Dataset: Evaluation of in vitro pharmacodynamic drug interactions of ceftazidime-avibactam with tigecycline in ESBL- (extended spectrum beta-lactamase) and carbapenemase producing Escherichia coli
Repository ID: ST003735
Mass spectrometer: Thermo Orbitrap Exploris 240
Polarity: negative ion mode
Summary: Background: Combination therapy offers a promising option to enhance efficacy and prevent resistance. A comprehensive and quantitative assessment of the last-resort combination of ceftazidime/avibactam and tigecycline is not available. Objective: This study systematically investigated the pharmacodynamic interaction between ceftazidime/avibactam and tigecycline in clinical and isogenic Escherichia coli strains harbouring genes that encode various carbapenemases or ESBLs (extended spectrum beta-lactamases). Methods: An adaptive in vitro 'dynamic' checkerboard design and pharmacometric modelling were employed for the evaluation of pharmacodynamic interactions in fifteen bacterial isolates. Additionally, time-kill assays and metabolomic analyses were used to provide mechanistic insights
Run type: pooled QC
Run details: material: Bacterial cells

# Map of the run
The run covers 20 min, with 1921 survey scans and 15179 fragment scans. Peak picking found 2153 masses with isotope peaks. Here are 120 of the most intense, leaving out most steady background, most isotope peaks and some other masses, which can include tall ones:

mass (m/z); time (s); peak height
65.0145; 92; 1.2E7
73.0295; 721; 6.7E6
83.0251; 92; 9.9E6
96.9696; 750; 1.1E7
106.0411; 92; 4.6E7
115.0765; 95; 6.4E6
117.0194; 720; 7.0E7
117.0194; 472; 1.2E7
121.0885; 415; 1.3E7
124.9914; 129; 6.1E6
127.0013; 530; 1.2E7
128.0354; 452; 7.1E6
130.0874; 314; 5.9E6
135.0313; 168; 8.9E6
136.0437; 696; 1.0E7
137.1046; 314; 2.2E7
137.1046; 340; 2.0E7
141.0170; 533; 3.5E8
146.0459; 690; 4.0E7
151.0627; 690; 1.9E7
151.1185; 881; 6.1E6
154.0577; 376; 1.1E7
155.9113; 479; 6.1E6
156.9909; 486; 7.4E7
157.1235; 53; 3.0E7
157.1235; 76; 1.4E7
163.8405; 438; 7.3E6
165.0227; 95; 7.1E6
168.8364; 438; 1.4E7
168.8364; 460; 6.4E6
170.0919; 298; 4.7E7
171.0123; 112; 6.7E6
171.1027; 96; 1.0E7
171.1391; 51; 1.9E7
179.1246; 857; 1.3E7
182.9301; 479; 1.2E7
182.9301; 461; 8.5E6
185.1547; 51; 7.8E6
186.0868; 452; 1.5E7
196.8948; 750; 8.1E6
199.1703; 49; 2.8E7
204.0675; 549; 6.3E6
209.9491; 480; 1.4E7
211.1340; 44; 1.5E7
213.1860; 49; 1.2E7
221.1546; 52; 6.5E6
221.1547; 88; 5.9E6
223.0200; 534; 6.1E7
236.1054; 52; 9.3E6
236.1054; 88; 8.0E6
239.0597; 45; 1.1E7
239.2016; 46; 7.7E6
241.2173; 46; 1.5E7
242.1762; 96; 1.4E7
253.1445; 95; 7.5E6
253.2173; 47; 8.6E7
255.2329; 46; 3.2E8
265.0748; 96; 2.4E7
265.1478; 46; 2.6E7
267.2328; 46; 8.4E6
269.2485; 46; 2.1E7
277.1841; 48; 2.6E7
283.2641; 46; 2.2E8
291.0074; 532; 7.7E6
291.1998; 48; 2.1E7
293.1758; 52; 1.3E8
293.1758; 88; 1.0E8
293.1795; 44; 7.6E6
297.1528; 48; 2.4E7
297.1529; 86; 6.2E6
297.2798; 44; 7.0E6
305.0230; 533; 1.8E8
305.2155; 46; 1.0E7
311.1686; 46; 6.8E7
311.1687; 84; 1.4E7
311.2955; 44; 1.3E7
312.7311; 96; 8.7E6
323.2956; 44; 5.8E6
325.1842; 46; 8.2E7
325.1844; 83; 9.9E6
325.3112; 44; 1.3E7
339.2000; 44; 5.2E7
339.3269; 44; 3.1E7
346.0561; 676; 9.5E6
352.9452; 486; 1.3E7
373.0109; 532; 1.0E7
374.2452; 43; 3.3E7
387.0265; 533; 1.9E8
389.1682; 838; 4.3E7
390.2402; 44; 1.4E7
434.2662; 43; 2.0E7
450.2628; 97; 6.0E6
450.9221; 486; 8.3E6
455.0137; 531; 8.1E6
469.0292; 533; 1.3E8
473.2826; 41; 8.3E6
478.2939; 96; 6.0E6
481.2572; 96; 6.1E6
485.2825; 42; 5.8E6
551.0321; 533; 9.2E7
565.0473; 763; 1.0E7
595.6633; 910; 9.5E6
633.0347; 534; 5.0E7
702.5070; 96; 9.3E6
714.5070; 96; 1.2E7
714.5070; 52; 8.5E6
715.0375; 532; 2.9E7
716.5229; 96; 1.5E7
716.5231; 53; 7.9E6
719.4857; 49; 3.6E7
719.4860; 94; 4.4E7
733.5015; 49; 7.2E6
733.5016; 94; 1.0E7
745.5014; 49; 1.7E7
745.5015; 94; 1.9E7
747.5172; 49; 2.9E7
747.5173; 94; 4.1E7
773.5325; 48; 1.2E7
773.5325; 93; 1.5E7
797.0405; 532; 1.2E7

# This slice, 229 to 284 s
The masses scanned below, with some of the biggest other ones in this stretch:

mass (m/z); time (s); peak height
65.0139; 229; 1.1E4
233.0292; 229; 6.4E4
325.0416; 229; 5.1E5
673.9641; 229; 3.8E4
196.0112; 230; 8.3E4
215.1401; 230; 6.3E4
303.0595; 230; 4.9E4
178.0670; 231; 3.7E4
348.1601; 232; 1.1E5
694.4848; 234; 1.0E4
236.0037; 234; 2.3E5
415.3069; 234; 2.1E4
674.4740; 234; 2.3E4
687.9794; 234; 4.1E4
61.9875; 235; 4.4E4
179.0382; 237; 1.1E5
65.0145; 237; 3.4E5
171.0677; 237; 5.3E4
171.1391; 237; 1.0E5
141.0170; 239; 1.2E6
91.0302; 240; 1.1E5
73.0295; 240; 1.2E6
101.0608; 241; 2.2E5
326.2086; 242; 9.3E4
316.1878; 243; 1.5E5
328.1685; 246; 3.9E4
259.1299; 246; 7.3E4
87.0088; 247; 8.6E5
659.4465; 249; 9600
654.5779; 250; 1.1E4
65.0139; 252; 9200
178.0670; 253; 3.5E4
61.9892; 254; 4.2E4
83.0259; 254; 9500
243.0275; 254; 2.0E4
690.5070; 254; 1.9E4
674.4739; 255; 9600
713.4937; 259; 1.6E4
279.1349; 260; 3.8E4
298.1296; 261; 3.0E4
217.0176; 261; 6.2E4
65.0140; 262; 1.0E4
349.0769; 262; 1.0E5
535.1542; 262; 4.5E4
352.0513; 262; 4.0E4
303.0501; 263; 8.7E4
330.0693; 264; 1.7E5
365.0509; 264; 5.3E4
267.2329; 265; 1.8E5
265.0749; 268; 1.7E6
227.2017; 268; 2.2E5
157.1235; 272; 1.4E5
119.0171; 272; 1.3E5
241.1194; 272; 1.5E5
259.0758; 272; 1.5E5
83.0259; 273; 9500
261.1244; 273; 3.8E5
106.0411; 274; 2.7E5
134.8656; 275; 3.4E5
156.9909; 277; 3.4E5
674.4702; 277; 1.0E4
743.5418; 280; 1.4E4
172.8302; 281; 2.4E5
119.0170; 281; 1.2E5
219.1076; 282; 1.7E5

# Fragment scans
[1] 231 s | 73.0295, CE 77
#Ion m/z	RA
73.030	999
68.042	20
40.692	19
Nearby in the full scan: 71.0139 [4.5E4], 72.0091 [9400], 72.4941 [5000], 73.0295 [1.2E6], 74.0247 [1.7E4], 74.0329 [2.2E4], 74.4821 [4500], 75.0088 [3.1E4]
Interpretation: Tentative composition C3H5O2-. A better scan would help confirm this.

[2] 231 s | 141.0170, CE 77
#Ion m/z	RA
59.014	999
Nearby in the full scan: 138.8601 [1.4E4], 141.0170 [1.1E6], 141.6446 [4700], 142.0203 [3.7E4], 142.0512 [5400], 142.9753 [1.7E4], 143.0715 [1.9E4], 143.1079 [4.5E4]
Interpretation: Reads as salt cluster ion (C4H6O4Na-). A better scan would help confirm this. (p = 0.95)

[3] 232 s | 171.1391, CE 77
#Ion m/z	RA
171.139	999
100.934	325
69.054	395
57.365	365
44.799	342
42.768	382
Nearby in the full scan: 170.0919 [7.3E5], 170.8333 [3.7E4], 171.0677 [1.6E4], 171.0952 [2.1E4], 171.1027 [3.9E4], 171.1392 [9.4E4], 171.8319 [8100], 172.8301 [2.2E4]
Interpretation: Tentative composition C10H19O2-. A better scan would help confirm this. Some main peaks are unassigned, so the spectrum may be mixed. The spectrum may be mixed.

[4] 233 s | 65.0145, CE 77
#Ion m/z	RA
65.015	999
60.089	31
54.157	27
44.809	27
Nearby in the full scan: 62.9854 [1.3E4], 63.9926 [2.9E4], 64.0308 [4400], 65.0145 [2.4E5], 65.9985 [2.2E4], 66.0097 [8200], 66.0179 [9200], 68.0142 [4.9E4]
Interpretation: Tentative composition C3HN2-. A better scan would help confirm this.

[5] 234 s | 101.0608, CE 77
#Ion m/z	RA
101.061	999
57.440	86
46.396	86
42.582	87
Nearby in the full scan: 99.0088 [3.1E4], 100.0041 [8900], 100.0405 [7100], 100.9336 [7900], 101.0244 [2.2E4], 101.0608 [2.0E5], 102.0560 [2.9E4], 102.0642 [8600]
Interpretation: Composition C5H9O2-; not identified further. A better scan would help confirm this.

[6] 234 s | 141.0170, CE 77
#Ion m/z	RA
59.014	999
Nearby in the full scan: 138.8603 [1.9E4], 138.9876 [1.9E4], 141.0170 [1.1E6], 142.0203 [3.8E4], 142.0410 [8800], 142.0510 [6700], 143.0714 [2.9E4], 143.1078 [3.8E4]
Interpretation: Reads as salt cluster ion (C4H6O4Na-). A better scan would help confirm this. (p = 0.95)

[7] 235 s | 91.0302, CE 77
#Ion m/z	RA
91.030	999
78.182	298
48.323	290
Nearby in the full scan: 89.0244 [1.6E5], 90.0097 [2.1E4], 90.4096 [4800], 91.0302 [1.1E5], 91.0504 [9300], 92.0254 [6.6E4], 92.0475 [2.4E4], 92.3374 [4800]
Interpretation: Composition C5H3N2-; not identified further. A better scan would help confirm this.

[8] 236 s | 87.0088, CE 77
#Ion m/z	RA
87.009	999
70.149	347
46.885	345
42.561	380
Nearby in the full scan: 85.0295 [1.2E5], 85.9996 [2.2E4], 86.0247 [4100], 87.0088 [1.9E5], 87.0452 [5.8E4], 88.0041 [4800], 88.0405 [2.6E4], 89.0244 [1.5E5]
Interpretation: Composition C3H3O3-; not identified further. A better scan would help confirm this.

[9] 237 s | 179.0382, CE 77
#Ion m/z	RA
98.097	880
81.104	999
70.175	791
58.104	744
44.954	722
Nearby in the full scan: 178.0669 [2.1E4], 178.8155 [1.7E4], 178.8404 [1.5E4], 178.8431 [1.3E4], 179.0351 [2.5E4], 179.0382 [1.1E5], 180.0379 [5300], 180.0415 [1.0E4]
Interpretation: Tentative composition C6H11O4S-. A better scan would help confirm this. Some main peaks are unassigned, so the spectrum may be mixed.

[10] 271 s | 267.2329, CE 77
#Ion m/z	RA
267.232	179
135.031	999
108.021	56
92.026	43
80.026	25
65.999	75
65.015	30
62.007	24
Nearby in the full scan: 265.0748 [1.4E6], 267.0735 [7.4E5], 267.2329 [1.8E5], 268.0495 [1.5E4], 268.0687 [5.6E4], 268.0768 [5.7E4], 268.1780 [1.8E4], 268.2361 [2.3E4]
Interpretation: Tentative composition C17H31O2-. Some main peaks are unassigned, so the spectrum may be mixed. The spectrum may be mixed.

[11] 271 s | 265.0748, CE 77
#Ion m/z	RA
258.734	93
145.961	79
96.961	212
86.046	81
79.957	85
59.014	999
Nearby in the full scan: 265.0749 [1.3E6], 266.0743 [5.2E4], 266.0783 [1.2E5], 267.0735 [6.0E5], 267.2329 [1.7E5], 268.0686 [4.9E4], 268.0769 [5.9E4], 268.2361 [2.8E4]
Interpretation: Ion C10H17O6S-, likely [M-H]- of C10H18O6S; structure open. A better scan would help confirm this. (p = 0.74).
Peak assignments:
96.961 HO4S-
59.014 C2H3O2-

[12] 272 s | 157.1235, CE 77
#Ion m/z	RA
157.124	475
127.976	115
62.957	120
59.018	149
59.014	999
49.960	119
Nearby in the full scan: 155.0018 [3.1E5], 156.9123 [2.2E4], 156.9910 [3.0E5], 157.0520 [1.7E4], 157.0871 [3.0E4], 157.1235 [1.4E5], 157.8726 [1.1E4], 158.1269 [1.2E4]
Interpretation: Ion C9H17O2-, likely [M-H]- of C9H18O2; structure open. (p = 0.83) The spectrum may be mixed.
Peak assignments:
157.124 C9H17O2- (precursor)
59.014 C2H3O2- (C7H14 lost)
Candidates for C9H18O2 [M-H]-, with the chance of each:
Heptyl acetate, CCCCCCCOC(C)=O: 0.28
not listed: 0.72

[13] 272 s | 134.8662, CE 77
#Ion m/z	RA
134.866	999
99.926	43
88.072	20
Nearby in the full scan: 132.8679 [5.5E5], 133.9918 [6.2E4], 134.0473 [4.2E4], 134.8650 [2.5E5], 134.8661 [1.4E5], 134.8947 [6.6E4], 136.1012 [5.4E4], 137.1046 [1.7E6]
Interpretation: Reads as inorganic or metal-containing ion. A better scan would help confirm this. (p = 0.78)

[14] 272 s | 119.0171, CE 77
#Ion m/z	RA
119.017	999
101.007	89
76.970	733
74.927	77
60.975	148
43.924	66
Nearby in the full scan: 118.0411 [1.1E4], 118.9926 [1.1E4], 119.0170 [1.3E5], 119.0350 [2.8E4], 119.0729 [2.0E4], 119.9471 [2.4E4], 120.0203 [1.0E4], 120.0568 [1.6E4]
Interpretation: Tentative composition C4H7O2S-. (p = 0.51). Class: Sulfonyls.
Peak assignments:
119.017 C4H7O2S- (precursor)
101.007 C4H5OS- (H2O lost)
76.970 CHO2S- (C3H6 lost)
60.975 CHOS- (C3H6O lost)

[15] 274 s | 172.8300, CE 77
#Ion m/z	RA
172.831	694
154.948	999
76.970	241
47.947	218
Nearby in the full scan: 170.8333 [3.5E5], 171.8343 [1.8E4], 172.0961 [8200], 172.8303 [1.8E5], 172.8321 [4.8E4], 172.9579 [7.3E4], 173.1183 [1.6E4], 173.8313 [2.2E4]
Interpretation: Reads as inorganic or metal-containing ion. A better scan would help confirm this. (p = 0.78)

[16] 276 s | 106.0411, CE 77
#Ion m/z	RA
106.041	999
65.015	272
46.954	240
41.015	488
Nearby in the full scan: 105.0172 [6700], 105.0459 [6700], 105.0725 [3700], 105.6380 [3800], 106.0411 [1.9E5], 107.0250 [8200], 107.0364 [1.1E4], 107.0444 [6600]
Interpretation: Ion C5H4N3-, likely [M-H]- of C5H5N3; structure open. (p = 0.89).
Peak assignments:
106.041 C5H4N3- (precursor)
65.015 C3HN2- (C2H3N lost)

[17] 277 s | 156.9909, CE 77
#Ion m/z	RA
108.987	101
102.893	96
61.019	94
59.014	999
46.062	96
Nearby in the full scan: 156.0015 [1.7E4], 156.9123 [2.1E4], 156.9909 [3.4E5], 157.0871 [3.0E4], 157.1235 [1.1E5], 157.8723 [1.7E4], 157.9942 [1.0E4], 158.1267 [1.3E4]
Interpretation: Neutral losses: CH4S to 108.987, H3PO4 to 59.014.

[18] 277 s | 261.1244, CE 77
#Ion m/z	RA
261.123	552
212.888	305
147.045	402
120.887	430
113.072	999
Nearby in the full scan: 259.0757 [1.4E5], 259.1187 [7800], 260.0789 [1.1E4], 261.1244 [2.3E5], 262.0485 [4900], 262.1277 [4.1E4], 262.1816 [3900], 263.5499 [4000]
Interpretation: Tentative composition C14H17N2O3-. (p = 0.87). Class: Carboxylic acids and derivatives.
Peak assignments:
261.123 C14H17N2O3- (precursor)
147.045 C9H7O2-
113.072 C5H9N2O-

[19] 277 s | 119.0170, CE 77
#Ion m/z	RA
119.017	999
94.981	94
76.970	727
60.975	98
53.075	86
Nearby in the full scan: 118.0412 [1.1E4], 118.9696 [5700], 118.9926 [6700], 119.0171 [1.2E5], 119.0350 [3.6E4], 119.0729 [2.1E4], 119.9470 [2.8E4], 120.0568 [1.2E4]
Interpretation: Reads as inorganic or metal-containing ion. (p = 0.80)

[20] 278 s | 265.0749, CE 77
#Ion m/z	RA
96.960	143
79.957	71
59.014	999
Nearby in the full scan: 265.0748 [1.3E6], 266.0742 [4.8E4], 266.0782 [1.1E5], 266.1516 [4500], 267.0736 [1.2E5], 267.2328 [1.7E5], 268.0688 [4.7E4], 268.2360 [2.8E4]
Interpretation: Composition C10H17O6S-; not identified further. A better scan would help confirm this. (p = 0.91).
Peak assignments:
96.960 HO4S-
59.014 C2H3O2-

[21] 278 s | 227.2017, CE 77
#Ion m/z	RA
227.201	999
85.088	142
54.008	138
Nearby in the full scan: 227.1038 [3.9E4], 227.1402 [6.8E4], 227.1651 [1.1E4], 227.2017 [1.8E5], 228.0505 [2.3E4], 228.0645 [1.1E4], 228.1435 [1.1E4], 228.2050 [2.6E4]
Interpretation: Composition C14H27O2-; not identified further. A better scan would help confirm this.

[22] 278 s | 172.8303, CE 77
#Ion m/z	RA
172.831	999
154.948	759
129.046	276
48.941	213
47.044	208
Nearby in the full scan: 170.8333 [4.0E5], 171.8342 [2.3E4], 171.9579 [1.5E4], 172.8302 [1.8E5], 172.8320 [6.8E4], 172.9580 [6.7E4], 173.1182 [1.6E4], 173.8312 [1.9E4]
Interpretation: Reads as inorganic or metal-containing ion. A better scan would help confirm this. (p = 0.78)

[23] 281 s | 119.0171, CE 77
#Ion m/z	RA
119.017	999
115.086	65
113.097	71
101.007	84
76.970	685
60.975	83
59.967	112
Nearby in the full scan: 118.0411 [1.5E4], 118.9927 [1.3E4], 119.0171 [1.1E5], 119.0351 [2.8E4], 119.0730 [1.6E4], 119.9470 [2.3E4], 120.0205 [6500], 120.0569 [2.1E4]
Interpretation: Tentative composition C4H7O2S-. (p = 0.51). Class: Sulfonyls.
Peak assignments:
119.017 C4H7O2S- (precursor)
101.007 C4H5OS- (H2O lost)
76.970 CHO2S- (C3H6 lost)
60.975 CHOS- (C3H6O lost)

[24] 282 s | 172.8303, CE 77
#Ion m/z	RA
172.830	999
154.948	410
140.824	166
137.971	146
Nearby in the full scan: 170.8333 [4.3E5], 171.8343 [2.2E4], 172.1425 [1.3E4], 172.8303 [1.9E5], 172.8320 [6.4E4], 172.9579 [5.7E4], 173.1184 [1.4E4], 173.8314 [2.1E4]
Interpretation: Reads as inorganic or metal-containing ion. A better scan would help confirm this. (p = 0.78)

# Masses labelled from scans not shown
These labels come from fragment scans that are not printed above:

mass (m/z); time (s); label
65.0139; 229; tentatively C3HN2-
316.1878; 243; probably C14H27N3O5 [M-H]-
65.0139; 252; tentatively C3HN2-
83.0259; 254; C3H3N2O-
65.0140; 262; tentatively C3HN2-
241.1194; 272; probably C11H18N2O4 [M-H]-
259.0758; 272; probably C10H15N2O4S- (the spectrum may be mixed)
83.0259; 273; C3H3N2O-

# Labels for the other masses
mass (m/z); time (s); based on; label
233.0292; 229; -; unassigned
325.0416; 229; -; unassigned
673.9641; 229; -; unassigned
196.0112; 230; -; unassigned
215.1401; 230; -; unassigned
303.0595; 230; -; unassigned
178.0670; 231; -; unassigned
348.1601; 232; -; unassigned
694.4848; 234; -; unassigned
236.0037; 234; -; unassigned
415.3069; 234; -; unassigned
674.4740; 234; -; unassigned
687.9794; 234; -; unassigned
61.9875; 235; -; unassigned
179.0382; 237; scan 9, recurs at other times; tentatively C6H11O4S- (the spectrum may be mixed) (perhaps background, or a peak's tail)
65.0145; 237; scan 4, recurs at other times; tentatively C3HN2- (perhaps background, or a peak's tail)
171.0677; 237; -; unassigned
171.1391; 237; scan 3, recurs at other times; tentatively C10H19O2- (the spectrum may be mixed) (perhaps background, or a peak's tail)
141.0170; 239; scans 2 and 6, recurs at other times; probably a salt cluster ion (perhaps background, or a peak's tail)
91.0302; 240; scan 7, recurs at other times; probably C5H3N2- (perhaps background, or a peak's tail)
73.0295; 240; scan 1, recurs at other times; tentatively C3H5O2- (perhaps background, or a peak's tail)
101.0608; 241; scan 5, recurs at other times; probably C5H9O2- (perhaps background, or a peak's tail)
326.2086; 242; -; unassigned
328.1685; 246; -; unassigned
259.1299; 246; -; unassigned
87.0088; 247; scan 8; probably C3H3O3-
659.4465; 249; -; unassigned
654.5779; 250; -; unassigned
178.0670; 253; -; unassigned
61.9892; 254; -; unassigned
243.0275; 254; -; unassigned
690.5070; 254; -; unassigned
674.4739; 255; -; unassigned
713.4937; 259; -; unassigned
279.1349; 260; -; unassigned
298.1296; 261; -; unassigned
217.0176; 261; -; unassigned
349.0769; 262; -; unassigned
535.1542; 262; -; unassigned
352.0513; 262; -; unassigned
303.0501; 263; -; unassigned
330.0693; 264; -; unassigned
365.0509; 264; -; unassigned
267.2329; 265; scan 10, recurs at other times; tentatively C17H31O2- (the spectrum may be mixed) (perhaps background, or a peak's tail)
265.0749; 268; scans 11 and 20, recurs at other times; probably C10H18O6S [M-H]- (perhaps background, or a peak's tail)
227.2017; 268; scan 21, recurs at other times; probably C14H27O2- (perhaps background, or a peak's tail)
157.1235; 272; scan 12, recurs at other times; probably C9H18O2 [M-H]- (the spectrum may be mixed) (perhaps background, or a peak's tail)
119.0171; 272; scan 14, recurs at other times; tentatively C4H7O2S- (perhaps background, or a peak's tail)
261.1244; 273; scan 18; tentatively C14H17N2O3-
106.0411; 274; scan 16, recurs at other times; probably C5H5N3 [M-H]- (perhaps background, or a peak's tail)
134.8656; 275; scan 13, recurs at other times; probably an inorganic or metal-containing ion (perhaps background, or a peak's tail)
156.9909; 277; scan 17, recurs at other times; unassigned (perhaps background, or a peak's tail)
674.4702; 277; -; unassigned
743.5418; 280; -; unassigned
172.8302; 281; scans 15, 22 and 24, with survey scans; probably an isotope peak of 170.8333
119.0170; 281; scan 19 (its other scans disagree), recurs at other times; probably an inorganic or metal-containing ion (perhaps background, or a peak's tail)
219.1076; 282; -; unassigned